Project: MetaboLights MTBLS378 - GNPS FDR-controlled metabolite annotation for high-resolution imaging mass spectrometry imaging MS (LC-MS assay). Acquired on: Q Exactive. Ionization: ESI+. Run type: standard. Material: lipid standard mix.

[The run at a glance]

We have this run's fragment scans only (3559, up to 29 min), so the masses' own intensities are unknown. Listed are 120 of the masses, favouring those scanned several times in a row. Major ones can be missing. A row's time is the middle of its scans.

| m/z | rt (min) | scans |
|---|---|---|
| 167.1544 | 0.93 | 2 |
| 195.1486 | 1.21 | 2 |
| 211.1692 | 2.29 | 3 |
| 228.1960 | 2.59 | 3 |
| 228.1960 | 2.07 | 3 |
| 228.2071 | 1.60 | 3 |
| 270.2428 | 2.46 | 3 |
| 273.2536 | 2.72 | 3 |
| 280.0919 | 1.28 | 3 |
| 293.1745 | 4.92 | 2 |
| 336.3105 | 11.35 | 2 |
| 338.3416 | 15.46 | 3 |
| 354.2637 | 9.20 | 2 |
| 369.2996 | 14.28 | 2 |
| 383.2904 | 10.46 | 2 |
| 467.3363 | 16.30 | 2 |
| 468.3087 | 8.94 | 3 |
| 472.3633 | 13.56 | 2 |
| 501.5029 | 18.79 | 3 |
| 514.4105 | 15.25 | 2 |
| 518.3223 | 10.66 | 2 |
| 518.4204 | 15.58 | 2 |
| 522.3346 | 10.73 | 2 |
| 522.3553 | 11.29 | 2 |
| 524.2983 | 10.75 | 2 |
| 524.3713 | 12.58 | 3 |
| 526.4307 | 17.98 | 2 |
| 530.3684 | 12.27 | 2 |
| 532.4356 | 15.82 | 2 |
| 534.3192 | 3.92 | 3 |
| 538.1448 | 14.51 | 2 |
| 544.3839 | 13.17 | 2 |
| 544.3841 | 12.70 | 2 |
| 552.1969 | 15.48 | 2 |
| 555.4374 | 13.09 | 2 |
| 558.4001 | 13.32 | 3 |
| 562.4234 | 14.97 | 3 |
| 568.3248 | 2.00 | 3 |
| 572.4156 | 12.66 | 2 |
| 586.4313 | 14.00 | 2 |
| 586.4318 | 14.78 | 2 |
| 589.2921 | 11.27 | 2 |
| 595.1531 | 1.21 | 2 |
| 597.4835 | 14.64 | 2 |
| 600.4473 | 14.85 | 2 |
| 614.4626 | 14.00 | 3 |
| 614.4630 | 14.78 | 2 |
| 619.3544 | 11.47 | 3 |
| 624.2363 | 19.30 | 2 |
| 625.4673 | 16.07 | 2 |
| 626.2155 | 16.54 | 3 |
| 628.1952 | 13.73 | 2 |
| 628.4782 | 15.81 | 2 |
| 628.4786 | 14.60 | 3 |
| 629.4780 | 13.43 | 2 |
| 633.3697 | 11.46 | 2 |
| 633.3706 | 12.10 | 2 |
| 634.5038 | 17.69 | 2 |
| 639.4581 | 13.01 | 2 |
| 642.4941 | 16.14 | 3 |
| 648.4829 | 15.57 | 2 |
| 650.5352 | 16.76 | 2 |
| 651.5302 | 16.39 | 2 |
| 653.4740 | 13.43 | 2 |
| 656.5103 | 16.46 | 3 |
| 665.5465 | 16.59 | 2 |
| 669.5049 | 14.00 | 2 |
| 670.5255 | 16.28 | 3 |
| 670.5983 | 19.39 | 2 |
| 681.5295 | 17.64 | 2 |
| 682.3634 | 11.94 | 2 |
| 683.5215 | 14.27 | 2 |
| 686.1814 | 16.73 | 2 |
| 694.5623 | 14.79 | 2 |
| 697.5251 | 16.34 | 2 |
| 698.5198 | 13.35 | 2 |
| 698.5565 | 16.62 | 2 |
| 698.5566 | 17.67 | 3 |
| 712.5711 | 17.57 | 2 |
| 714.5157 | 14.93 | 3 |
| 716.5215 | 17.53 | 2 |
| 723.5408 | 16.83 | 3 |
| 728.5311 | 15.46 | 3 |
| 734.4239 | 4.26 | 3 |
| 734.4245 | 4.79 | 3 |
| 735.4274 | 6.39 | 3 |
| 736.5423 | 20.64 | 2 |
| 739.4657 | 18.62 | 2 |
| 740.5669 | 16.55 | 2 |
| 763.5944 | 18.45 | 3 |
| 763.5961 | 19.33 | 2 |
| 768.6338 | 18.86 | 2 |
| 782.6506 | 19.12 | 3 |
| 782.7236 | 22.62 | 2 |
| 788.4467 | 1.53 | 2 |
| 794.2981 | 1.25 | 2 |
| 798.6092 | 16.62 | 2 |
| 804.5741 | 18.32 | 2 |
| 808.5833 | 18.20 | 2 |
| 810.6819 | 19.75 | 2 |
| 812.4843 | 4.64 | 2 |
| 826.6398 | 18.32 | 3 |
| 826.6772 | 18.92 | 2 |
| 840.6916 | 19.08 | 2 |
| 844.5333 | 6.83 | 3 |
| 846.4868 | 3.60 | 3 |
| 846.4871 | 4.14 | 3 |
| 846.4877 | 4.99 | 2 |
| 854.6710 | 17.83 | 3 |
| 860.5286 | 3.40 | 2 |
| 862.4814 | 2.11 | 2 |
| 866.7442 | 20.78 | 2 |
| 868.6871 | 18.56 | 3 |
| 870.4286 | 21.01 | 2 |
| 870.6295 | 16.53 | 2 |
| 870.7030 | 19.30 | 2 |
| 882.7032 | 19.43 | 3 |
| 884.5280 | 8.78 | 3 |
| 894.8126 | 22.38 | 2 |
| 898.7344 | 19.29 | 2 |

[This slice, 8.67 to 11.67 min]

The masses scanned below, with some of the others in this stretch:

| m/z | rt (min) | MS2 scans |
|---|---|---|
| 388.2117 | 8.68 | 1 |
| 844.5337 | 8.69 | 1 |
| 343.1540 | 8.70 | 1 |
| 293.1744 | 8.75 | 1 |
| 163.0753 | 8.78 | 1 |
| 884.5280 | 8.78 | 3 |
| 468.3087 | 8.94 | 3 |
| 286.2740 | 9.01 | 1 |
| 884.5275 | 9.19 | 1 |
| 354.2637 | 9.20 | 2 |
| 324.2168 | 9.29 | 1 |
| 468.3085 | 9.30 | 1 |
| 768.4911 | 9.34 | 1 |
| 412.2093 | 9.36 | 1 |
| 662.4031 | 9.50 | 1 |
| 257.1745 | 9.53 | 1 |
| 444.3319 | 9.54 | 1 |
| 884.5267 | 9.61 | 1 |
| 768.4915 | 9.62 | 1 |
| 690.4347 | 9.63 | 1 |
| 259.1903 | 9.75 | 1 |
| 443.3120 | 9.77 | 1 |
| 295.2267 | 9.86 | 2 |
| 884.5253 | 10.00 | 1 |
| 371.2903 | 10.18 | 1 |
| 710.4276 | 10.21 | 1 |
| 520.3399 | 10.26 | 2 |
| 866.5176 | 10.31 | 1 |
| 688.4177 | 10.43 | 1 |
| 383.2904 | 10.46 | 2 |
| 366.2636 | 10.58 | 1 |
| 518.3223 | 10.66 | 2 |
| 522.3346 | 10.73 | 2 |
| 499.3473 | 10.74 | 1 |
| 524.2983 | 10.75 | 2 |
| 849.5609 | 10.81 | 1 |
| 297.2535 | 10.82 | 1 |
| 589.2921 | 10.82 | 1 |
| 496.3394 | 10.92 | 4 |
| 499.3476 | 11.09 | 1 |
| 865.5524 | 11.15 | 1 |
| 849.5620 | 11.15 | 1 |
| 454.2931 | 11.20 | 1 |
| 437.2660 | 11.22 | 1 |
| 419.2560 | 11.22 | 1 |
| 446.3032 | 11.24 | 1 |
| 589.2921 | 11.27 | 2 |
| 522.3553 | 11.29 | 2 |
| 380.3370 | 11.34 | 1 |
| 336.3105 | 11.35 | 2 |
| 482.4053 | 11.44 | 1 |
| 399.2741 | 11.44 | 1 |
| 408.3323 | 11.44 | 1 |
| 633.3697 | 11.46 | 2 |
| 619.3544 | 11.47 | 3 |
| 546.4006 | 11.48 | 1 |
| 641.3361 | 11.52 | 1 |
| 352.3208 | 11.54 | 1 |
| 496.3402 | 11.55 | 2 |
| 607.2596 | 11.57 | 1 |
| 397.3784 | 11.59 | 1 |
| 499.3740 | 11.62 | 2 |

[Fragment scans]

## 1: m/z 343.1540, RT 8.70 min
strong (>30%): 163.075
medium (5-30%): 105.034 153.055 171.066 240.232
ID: The ion is C20H23O5+. Class: Benzene and substituted derivatives.
Assigned peaks:
- 171.066: C8H11O4+ loss of C12H12O
- 163.075: C10H11O2+ loss of C10H12O3
- 153.055: C8H9O3+ loss of C12H14O2
- 105.034: C7H5O+

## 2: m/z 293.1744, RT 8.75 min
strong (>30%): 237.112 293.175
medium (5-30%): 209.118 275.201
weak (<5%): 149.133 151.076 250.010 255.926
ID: Ion formula probably C17H25O4+.
Assigned peaks:
- 293.175: C17H25O4+ precursor
- 237.112: C13H17O4+ loss of C4H8
- 209.118: C12H17O3+ loss of C5H8O
- 151.076: C9H11O2+ loss of C8H14O2

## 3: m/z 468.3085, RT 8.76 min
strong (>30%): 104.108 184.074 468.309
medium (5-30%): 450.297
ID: [M+H]+ of LPC 14:0, C22H46NO7P (rule-based lipid annotation).
Assigned peaks:
- 468.309: C22H47NO7P+ precursor
- 104.108: C5H14NO+

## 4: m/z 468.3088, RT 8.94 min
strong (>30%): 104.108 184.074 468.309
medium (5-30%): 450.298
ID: Lipid: LPC 14:0 (C22H46NO7P, [M+H]+).
Assigned peaks:
- 468.309: C22H47NO7P+ precursor
- 450.298: C22H45NO6P+ loss of H2O
- 104.108: C5H14NO+

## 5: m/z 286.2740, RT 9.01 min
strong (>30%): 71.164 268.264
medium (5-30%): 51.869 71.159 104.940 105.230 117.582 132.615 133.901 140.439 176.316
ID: C17H36NO2+; most likely C17H35NO2 as [M+H]+. No structure assigned.
Assigned peaks:
- 268.264: C17H34NO+ loss of H2O

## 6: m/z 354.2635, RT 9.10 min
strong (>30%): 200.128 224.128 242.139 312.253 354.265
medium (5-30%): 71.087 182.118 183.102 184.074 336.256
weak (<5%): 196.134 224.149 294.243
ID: The ion is C20H36NO4+.
Assigned peaks:
- 354.265: C20H36NO4+ precursor
- 312.253: C18H34NO3+ loss of C2H2O
- 294.243: C18H32NO2+ loss of C2H4O2
- 242.139: C12H20NO4+ loss of C8H16
- 224.128: C12H18NO3+ loss of C8H18O
- 200.128: C10H18NO3+ loss of C10H18O
- 183.102: C10H15O3+ loss of C10H21NO
- 182.118: C10H16NO2+ loss of C10H20O2
- 71.087: C5H11+

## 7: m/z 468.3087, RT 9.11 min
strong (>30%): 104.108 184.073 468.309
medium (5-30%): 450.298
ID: LPC 14:0, C22H46NO7P, [M+H]+; lysophosphatidylcholine by its class-specific fragments. Branching and the place of the chain on the backbone are not determined.
Assigned peaks:
- 468.309: C22H47NO7P+ precursor
- 450.298: C22H45NO6P+ loss of H2O
- 104.108: C5H14NO+

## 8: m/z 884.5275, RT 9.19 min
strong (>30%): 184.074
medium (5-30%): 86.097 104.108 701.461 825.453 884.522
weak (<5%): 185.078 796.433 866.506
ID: Small ions: 104.108 C5H14NO+, 86.097 C5H12N+.

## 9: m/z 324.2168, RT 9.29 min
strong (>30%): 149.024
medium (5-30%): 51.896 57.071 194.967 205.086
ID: Tentatively 2-O-(3-methylbutyl) 1-O-pentyl benzene-1,2-dicarboxylate, CCCCCOC(=O)c1ccccc1C(=O)OCCC(C)C or a related isomer (C18H26O4, [M+NH4]+). Class: Benzene and substituted derivatives.
Assigned peaks:
- 149.024: C8H5O3+
- 57.071: C4H9+

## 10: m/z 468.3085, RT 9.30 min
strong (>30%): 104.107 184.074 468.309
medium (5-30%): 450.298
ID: Lipid: LPC 14:0 (C22H46NO7P, [M+H]+). The spectrum gives chain length, not branching or attachment site.
Assigned peaks:
- 468.309: C22H47NO7P+ precursor
- 450.298: C22H45NO6P+ loss of H2O
- 104.107: C5H14NO+

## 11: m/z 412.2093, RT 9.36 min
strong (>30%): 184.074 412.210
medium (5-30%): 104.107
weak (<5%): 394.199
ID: C17H35NO8P+; most likely C17H34NO8P as [M+H]+. No structure assigned. Class: Glycerophospholipids.
Assigned peaks:
- 412.210: C17H35NO8P+ precursor
- 394.199: C17H33NO7P+ loss of H2O
- 104.107: C5H14NO+

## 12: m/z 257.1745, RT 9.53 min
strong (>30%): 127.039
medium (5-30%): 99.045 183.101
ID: C14H25O4+; most likely C14H24O4 as [M+H]+. No structure assigned.
Assigned peaks:
- 127.039: C6H7O3+ loss of C8H18O
- 99.045: C5H7O2+ loss of C9H18O2

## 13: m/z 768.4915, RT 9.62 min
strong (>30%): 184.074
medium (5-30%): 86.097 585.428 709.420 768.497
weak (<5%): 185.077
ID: Neutral losses: C3H9N to 709.420. Small ions: 86.097 C5H12N+.

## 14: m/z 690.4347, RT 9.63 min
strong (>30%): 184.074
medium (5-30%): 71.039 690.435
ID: Ion formula probably C35H65NO10P+.

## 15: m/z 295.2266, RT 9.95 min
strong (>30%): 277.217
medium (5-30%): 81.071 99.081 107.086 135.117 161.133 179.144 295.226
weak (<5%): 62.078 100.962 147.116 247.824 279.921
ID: C18H31O3+; most likely C18H30O3 as [M+H]+. No structure assigned. Class: Fatty Acyls.
Assigned peaks:
- 295.226: C18H31O3+ precursor
- 277.217: C18H29O2+ loss of H2O
- 179.144: C12H19O+ loss of C6H12O2
- 161.133: C12H17+ loss of C6H14O3
- 135.117: C10H15+ loss of C8H16O3
- 107.086: C8H11+ loss of C10H20O3
- 99.081: C6H11O+ loss of C12H20O2
- 81.071: C6H9+

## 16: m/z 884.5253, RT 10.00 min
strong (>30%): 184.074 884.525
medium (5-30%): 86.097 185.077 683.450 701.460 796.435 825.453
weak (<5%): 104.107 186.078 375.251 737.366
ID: Neutral losses: C3H9N to 825.453. Small ions: 86.097 C5H12N+.

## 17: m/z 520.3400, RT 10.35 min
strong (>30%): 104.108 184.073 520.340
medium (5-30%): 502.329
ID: LPC 18:2, C26H50NO7P, [M+H]+; lysophosphatidylcholine by its class-specific fragments.
Assigned peaks:
- 520.340: C26H51NO7P+ precursor
- 502.329: C26H49NO6P+ loss of H2O
- 104.108: C5H14NO+

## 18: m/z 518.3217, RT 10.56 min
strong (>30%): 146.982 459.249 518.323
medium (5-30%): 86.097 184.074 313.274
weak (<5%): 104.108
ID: Lipid LPC 16:0 (C24H50NO7P, [M+Na]+); chains and positions are not fixed.
Assigned peaks:
- 518.323: C24H50NNaO7P+ precursor
- 459.249: C21H41NaO7P+ loss of C3H9N
- 313.274: C19H37O3+
- 146.982: C2H5NaO4P+
- 86.097: C5H12N+

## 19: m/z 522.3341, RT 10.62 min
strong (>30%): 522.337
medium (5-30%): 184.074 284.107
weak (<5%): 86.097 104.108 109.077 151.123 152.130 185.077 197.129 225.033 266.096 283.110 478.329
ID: Small ions: 151.123 C9H15N2+, 104.108 C5H14NO+, 86.097 C5H12N+.

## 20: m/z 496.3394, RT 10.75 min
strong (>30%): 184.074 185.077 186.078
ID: The ion is C24H51NO7P+. Class: Glycerophospholipids.

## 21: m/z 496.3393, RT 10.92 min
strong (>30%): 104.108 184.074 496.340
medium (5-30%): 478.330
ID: [M+H]+ of LPC 16:0, C24H50NO7P (rule-based lipid annotation).
Assigned peaks:
- 496.340: C24H51NO7P+ precursor
- 478.330: C24H49NO6P+ loss of H2O
- 104.108: C5H14NO+

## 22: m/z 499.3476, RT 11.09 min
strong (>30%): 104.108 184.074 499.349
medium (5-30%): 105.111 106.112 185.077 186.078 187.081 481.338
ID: Neutral losses: H2O to 481.338. Small ions: 104.108 C5H14NO+.

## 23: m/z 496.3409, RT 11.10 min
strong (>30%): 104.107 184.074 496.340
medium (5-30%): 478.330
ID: Fragments are those of a lysophosphatidylcholine. Mass fits LPC 16:0, C24H50NO7P, as [M+H]+. The spectrum gives chain length, not branching or attachment site.
Assigned peaks:
- 496.340: C24H51NO7P+ precursor
- 478.330: C24H49NO6P+ loss of H2O
- 104.107: C5H14NO+

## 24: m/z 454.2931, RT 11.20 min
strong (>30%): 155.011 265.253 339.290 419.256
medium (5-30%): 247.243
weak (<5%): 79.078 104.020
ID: Lipid LPA 18:1 (C21H41O7P, [M+NH4]+); chains and positions are not fixed. A better scan would help confirm this.
Assigned peaks:
- 419.256: C21H40O6P+ loss of H2O + NH3
- 265.253: C18H33O+
- 247.243: C18H31+
- 155.011: C3H8O5P+

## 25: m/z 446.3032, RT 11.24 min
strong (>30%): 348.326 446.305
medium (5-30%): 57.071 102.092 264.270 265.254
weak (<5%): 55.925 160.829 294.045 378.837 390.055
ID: Ion formula probably C23H45NO5P+. This ion alone may not settle the call.
Assigned peaks:
- 446.305: C23H45NO5P+ precursor
- 348.326: C23H42NO+ loss of H3PO4
- 264.270: C18H34N+ loss of C5H11O5P
- 102.092: C5H12NO+
- 57.071: C4H9+

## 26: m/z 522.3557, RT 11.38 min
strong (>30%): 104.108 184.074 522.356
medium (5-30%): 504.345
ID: LPC 18:1, C26H52NO7P, [M+H]+; lysophosphatidylcholine by its class-specific fragments.
Assigned peaks:
- 522.356: C26H53NO7P+ precursor
- 504.345: C26H51NO6P+ loss of H2O
- 104.108: C5H14NO+

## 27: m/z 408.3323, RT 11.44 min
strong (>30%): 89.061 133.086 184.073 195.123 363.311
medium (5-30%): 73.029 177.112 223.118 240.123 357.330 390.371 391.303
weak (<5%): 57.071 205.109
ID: Tentative formulas, best first: C21H46NO6+, score 0.85. If right, neutral C21H42O6, [M+NH4]+. If C21H46NO6+: fragments: 363.311 C20H43O5+, 223.118 C9H19O6+, 205.109 C9H17O5+, 195.123 C8H19O5+, 73.029 C3H5O2+. Neutral losses: CH3NO to 363.311.

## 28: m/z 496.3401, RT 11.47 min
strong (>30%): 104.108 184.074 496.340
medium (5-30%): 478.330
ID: Level 3: LPC 16:0 | C24H50NO7P | [M+H]+. The spectrum gives chain length, not branching or attachment site.
Assigned peaks:
- 496.340: C24H51NO7P+ precursor
- 478.330: C24H49NO6P+ loss of H2O
- 104.108: C5H14NO+

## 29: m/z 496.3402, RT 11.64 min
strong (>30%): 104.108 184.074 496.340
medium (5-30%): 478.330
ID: Level 3: LPC 16:0 | C24H50NO7P | [M+H]+. The spectrum gives chain length, not branching or attachment site.
Assigned peaks:
- 496.340: C24H51NO7P+ precursor
- 478.330: C24H49NO6P+ loss of H2O
- 104.108: C5H14NO+

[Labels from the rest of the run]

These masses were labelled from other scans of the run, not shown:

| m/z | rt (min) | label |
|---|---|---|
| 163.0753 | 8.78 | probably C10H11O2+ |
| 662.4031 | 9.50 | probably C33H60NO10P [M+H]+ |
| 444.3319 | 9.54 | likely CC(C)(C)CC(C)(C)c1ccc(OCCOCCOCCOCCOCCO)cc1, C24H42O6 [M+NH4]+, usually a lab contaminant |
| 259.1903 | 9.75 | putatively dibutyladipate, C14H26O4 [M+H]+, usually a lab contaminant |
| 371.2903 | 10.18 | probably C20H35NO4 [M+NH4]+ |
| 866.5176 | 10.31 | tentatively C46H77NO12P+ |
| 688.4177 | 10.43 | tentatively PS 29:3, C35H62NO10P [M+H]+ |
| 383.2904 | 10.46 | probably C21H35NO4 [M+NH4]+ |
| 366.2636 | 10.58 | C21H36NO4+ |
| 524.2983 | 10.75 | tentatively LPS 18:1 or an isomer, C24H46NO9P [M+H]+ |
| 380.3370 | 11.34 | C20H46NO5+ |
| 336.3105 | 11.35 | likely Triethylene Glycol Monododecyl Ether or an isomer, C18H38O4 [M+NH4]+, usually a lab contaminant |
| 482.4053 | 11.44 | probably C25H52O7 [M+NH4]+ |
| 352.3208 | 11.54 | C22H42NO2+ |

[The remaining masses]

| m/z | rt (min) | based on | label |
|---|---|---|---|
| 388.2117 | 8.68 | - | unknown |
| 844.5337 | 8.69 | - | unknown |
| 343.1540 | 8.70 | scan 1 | C20H23O5+ |
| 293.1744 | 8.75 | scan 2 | tentatively C17H25O4+ |
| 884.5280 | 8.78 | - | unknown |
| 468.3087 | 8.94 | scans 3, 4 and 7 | LPC 14:0, C22H46NO7P [M+H]+ |
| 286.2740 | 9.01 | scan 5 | probably C17H35NO2 [M+H]+ |
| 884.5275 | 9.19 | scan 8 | unknown |
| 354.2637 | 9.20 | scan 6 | C20H36NO4+ |
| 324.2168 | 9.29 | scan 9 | tentatively 2-O-(3-methylbutyl) 1-O-pentyl benzene-1,2-dicarboxylate or an isomer, C18H26O4 [M+NH4]+, usually a lab contaminant |
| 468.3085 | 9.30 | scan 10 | LPC 14:0, C22H46NO7P [M+H]+ |
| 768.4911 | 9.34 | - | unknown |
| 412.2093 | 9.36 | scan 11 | probably C17H34NO8P [M+H]+ |
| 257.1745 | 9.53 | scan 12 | probably C14H24O4 [M+H]+ |
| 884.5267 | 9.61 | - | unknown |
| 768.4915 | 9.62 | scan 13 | unknown |
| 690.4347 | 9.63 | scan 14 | tentatively C35H65NO10P+ |
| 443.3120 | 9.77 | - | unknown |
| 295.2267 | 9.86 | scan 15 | probably C18H30O3 [M+H]+ |
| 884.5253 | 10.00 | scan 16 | unknown |
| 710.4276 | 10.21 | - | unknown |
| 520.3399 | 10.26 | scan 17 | LPC 18:2, C26H50NO7P [M+H]+ |
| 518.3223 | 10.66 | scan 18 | LPC 16:0, C24H50NO7P [M+Na]+ |
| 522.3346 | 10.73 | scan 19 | unknown |
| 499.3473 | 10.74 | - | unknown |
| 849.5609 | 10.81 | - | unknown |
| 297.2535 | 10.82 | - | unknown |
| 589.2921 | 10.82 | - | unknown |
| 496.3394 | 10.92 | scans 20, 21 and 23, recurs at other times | LPC 16:0, C24H50NO7P [M+H]+ (perhaps background, or a peak's tail) |
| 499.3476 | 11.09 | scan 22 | unknown |
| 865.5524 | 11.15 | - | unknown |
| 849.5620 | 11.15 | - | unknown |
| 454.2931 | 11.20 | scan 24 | likely LPA 18:1, C21H41O7P [M+NH4]+ |
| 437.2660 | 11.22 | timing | probably [M+H]+ of the molecule that gives 454.2931 (likely LPA 18:1) |
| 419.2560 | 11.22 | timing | probably [M+H-H2O]+ of the molecule that gives 454.2931 (likely LPA 18:1) |
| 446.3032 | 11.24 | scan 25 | tentatively C23H45NO5P+ |
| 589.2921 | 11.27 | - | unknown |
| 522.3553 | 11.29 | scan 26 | LPC 18:1, C26H52NO7P [M+H]+ |
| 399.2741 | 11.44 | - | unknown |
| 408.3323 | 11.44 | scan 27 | unknown |
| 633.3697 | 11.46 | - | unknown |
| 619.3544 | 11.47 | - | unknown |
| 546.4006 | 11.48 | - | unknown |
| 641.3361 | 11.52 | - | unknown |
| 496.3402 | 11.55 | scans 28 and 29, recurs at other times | LPC 16:0, C24H50NO7P [M+H]+ (perhaps background, or a peak's tail) |
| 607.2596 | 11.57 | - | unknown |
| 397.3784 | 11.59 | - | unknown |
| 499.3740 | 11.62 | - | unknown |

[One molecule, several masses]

- At 11.20 min, 3 masses probably come from one molecule, likely LPA 18:1 (C21H41O7P): 454.2931 [M+NH4]+, 437.2660 [M+H]+ and 419.2560 [M+H-H2O]+.